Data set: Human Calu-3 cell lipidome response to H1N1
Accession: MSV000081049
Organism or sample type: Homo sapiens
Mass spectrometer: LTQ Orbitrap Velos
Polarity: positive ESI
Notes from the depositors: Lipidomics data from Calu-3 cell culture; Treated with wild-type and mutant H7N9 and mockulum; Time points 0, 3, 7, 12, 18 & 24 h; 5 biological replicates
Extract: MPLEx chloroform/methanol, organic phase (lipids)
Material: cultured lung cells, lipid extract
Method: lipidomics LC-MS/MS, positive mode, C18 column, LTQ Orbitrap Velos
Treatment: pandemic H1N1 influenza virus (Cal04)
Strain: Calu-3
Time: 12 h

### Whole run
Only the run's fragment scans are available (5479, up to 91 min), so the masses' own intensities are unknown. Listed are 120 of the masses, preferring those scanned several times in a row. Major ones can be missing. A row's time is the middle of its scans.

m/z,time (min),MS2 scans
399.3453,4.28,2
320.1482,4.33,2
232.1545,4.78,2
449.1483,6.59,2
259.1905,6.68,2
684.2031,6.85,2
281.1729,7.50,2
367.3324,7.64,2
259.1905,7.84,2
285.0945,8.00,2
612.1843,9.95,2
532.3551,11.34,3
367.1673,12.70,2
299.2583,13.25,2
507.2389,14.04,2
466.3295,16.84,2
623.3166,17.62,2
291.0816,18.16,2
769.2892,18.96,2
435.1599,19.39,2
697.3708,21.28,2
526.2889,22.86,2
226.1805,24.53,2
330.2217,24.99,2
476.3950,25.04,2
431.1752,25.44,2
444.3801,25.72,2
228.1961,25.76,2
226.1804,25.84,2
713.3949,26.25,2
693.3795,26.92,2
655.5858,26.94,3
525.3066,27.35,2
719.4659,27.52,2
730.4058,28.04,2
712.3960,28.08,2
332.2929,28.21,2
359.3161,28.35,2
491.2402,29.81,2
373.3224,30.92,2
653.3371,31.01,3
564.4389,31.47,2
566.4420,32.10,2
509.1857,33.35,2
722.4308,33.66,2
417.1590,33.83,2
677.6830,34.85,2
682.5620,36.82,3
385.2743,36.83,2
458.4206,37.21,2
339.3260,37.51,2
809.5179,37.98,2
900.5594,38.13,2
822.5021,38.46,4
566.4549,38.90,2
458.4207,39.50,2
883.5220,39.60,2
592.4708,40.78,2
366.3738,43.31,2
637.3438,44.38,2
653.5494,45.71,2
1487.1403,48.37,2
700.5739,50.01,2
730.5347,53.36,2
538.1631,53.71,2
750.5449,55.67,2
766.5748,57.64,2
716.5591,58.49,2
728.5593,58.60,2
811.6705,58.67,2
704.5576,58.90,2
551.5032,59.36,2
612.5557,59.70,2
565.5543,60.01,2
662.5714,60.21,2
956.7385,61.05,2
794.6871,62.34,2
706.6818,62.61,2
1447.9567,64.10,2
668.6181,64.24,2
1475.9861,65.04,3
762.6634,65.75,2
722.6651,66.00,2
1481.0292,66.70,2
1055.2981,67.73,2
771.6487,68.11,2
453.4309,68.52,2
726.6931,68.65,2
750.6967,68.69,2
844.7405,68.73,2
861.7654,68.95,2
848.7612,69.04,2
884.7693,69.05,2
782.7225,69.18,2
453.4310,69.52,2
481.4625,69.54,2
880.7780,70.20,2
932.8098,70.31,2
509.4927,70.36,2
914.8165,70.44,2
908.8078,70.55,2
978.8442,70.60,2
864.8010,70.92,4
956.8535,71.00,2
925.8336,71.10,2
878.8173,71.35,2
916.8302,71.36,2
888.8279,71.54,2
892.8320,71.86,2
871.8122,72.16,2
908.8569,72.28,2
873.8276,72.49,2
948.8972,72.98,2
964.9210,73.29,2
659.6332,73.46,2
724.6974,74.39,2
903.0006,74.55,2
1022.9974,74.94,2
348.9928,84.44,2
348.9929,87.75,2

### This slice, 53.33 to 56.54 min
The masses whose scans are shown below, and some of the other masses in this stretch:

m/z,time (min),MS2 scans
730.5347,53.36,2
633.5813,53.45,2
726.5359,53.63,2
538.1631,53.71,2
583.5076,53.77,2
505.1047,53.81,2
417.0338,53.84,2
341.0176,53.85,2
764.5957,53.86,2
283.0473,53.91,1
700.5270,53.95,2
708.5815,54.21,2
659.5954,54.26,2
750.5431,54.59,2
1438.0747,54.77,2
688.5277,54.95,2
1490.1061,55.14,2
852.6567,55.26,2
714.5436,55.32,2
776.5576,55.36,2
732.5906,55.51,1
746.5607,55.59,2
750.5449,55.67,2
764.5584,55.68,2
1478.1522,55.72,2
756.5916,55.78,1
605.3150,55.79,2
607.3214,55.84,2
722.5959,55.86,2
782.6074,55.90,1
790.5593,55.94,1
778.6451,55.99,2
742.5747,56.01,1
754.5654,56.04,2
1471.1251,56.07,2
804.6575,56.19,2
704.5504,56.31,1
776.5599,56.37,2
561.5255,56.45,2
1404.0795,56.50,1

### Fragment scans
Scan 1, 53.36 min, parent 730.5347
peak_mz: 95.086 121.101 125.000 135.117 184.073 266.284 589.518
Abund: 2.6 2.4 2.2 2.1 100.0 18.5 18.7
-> Composition C40H77NO8P+; not identified further. Class: Glycerophospholipids.
Assigned peaks: 184.073 = C5H15NO4P+; 266.284 = C18H36N+; 589.518 = C38H69O4+ (C2H8NO4P lost)

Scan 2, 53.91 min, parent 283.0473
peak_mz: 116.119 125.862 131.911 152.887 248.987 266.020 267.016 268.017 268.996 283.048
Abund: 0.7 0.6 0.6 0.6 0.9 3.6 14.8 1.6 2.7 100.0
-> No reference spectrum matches. Ranked ion formulas (unconfirmed): C12H12ClN2O4+, score 0.27. Mass differences fit NH3 to 266.020.

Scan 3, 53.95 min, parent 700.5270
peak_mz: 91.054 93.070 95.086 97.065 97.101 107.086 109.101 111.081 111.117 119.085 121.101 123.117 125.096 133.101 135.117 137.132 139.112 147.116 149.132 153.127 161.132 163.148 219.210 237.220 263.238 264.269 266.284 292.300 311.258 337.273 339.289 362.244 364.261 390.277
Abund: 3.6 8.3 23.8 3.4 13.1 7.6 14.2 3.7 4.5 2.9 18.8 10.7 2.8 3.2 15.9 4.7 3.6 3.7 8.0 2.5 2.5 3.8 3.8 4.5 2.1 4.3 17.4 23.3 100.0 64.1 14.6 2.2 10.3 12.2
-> Lipid PE O-34:3 (C39H74NO7P, [M+H]+); chains and positions are not fixed.
Assigned peaks: 93.070 = C7H9+; 95.086 = C7H11+; 97.101 = C7H13+; 107.086 = C8H11+; 109.101 = C8H13+; 111.117 = C8H15+; 121.101 = C9H13+; 123.117 = C9H15+; 135.117 = C10H15+; 137.132 = C10H17+; 149.132 = C11H17+; 237.220 = C16H29O+; 264.269 = C18H34N+; 266.284 = C18H36N+; 292.300 = C20H38N+; 311.258 = C19H35O3+; 337.273 = C21H37O3+; 339.289 = C21H39O3+; 364.261 = C18H39NO4P+; 390.277 = C20H41NO4P+

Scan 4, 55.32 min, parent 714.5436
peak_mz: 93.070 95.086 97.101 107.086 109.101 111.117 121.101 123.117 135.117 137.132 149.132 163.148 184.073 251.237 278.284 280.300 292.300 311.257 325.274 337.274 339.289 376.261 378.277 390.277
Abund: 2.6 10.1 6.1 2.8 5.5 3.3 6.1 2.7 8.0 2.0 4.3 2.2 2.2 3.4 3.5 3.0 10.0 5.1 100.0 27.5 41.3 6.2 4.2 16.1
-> Ion C40H77NO7P+, likely [M+H]+ of C40H76NO7P; structure open. Class: Glycerophospholipids.
Assigned peaks: 95.086 = C7H11+; 97.101 = C7H13+; 109.101 = C8H13+; 121.101 = C9H13+; 135.117 = C10H15+; 149.132 = C11H17+; 292.300 = C20H38N+; 311.257 = C19H35O3+; 325.274 = C20H37O3+; 337.274 = C21H37O3+; 339.289 = C21H39O3+; 376.261 = C19H39NO4P+; 378.277 = C19H41NO4P+; 390.277 = C20H41NO4P+

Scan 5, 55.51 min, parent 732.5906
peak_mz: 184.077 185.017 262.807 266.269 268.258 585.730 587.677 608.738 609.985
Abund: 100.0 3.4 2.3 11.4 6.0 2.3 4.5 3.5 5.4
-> Ion C41H83NO7P+, likely [M+H]+ of C41H82NO7P; structure open. Class: Glycerophospholipids.
Assigned peaks: 184.077 = C12H10NO+

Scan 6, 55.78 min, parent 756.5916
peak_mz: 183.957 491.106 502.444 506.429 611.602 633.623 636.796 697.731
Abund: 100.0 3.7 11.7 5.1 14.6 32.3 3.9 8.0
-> Probably PE 38:1, C43H84NO8P, as [M+H-H2O]+. A better scan would help confirm this.
Assigned peaks: 611.602 = C42H77NO+•

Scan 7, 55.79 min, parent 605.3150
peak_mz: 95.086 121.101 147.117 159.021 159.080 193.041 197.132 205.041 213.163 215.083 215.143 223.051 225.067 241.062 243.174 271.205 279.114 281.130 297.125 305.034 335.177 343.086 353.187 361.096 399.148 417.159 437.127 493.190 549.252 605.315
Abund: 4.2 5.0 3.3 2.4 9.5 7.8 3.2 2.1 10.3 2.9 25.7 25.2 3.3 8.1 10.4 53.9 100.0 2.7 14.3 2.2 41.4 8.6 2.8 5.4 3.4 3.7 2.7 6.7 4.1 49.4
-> C33H50O6P2, seen as [M+H]+. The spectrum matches Bis (2,4-di-tert-butylphenyl) pentaerythritol diphosphite, CC(C)(C)c1ccc(OP2OCC3(CO2)COP(Oc2ccc(C(C)(C)C)cc2C(C)(C)C)OC3)c(C(C)(C)C)c1 (MSI level 2).
Assigned peaks: 159.080 = C11H11O+; 213.163 = C16H21+; 215.143 = C15H19O+; 223.051 = C11H12O3P+; 243.174 = C17H23O+; 271.205 = C19H27O+; 279.114 = C15H20O3P+; 335.177 = C19H28O3P+; 605.315 = C33H51O6P2+ precursor

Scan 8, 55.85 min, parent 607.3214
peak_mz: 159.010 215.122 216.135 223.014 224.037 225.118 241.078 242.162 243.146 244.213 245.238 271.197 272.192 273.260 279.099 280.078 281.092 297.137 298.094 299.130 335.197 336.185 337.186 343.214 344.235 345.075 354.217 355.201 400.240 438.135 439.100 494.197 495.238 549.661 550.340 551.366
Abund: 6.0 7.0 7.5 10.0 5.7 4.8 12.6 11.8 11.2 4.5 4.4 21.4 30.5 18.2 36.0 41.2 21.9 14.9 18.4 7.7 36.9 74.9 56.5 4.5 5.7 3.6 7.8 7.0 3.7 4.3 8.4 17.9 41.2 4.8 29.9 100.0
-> Best ion formula, uncertain: C33H51O6P2+. The selected precursor is its M+2 isotope peak.

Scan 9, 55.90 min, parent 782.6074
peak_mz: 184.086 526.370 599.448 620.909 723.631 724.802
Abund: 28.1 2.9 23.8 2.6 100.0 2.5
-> Best ion formula, uncertain: C45H85NO7P+. A better scan would help confirm this.

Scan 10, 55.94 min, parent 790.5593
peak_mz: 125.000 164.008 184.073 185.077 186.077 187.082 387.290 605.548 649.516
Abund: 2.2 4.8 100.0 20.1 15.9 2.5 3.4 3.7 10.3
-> Tentatively the lipid PS 36:1 (C42H80NO10P, [M+H]+). This spectrum alone may not be enough to confirm it.
Assigned peaks: 184.073 = C5H15NO4P+; 649.516 = C36H74O7P+ (C6H7NO3 lost)

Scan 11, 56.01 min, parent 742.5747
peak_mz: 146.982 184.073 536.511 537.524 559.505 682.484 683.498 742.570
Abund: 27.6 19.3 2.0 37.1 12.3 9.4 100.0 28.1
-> Best ion formula, uncertain: C40H82NNaO7P+. Class: Glycerophospholipids.
Assigned peaks: 146.982 = C2H5NaO4P+; 537.524 = C35H69O3+; 559.505 = C35H68NaO3+ (C5H14NO4P lost); 683.498 = C37H73NaO7P+ (C3H9N lost); 742.570 = C40H82NNaO7P+ precursor

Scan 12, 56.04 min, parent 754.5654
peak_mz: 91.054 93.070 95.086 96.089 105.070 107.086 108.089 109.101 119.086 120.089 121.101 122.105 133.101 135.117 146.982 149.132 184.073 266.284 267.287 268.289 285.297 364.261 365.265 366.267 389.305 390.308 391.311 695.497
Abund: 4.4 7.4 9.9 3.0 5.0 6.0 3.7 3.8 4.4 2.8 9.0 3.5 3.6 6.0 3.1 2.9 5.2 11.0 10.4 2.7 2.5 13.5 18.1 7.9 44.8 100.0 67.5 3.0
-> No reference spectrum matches. Formula: undetermined. By mass alone: 135.117 C10H15+, 121.101 C9H13+, 107.086 C8H11+, 95.086 C7H11+, 93.070 C7H9+.

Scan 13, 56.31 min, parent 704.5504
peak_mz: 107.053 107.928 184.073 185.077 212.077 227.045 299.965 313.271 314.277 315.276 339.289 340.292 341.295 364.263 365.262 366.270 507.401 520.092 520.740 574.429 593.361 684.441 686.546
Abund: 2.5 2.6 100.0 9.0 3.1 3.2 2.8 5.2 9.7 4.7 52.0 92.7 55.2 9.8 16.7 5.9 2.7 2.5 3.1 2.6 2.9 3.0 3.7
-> Tentatively the lipid PE O-34:2 (C39H76NO7P, [M+H]+). The selected precursor is its M+2 isotope peak.

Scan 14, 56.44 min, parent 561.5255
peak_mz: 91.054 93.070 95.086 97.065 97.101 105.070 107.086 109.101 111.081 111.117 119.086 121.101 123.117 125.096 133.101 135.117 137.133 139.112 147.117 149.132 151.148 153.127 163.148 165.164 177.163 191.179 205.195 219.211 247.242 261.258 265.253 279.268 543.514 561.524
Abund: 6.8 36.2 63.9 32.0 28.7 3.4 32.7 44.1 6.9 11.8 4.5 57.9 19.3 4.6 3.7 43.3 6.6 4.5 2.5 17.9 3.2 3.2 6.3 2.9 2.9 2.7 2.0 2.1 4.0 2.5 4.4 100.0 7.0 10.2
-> Ion C37H69O3+, likely [M+H]+ of C37H68O3; structure open.
Assigned peaks: 91.054 = C7H7+; 93.070 = C7H9+; 95.086 = C7H11+; 97.065 = C6H9O+; 97.101 = C7H13+; 107.086 = C8H11+; 109.101 = C8H13+; 111.081 = C7H11O+; 111.117 = C8H15+; 119.086 = C9H11+; 121.101 = C9H13+; 123.117 = C9H15+; 125.096 = C8H13O+; 135.117 = C10H15+; 137.133 = C10H17+; 139.112 = C9H15O+; 149.132 = C11H17+; 163.148 = C12H19+; 247.242 = C18H31+; 265.253 = C18H33O+; 279.268 = C19H35O+; 543.514 = C37H67O2+ (H2O lost); 561.524 = C37H69O3+ precursor

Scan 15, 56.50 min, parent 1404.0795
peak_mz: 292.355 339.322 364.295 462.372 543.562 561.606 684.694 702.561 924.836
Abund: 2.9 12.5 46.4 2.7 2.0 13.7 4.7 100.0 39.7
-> Best ion formula, uncertain: C78H153N2O14P2+. This ion alone may not settle the call. Much of the strong signal is not assigned to this ion.

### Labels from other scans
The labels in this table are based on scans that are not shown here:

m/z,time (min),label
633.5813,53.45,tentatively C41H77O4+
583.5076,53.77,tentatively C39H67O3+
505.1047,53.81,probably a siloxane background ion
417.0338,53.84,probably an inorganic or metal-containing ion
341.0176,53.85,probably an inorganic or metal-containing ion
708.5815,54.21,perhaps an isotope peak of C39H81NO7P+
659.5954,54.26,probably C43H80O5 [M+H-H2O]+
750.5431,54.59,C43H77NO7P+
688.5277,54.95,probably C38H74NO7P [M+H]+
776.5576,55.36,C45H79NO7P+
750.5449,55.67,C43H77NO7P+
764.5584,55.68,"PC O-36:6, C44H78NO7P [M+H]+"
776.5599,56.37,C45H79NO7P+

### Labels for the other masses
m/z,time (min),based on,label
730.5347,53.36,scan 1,C40H77NO8P+
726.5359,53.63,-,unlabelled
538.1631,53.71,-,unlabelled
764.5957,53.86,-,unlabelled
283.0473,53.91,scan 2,unlabelled
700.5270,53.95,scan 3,"PE O-34:3, C39H74NO7P [M+H]+"
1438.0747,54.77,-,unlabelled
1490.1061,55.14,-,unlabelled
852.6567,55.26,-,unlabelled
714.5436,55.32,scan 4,probably C40H76NO7P [M+H]+
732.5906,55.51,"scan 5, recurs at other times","probably C41H82NO7P [M+H]+ (perhaps background, or a peak's tail)"
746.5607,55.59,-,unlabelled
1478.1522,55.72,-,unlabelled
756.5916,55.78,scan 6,"likely PE 38:1, C43H84NO8P [M+H-H2O]+"
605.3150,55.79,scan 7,"putatively Bis (2,4-di-tert-butylphenyl) pentaerythritol diphosphite, C33H50O6P2 [M+H]+, usually a lab contaminant"
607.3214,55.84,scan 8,perhaps an isotope peak of C33H51O6P2+
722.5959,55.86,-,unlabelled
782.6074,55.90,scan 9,tentatively C45H85NO7P+
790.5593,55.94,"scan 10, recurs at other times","tentatively PS 36:1, C42H80NO10P [M+H]+ (perhaps background, or a peak's tail)"
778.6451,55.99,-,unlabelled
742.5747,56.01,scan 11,tentatively C40H82NNaO7P+
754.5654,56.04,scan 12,unlabelled
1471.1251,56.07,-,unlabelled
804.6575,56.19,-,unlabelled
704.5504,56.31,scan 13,perhaps an isotope peak of C39H77NO7P+
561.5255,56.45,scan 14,probably C37H68O3 [M+H]+
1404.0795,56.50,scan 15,tentatively C78H153N2O14P2+ (the spectrum may be mixed)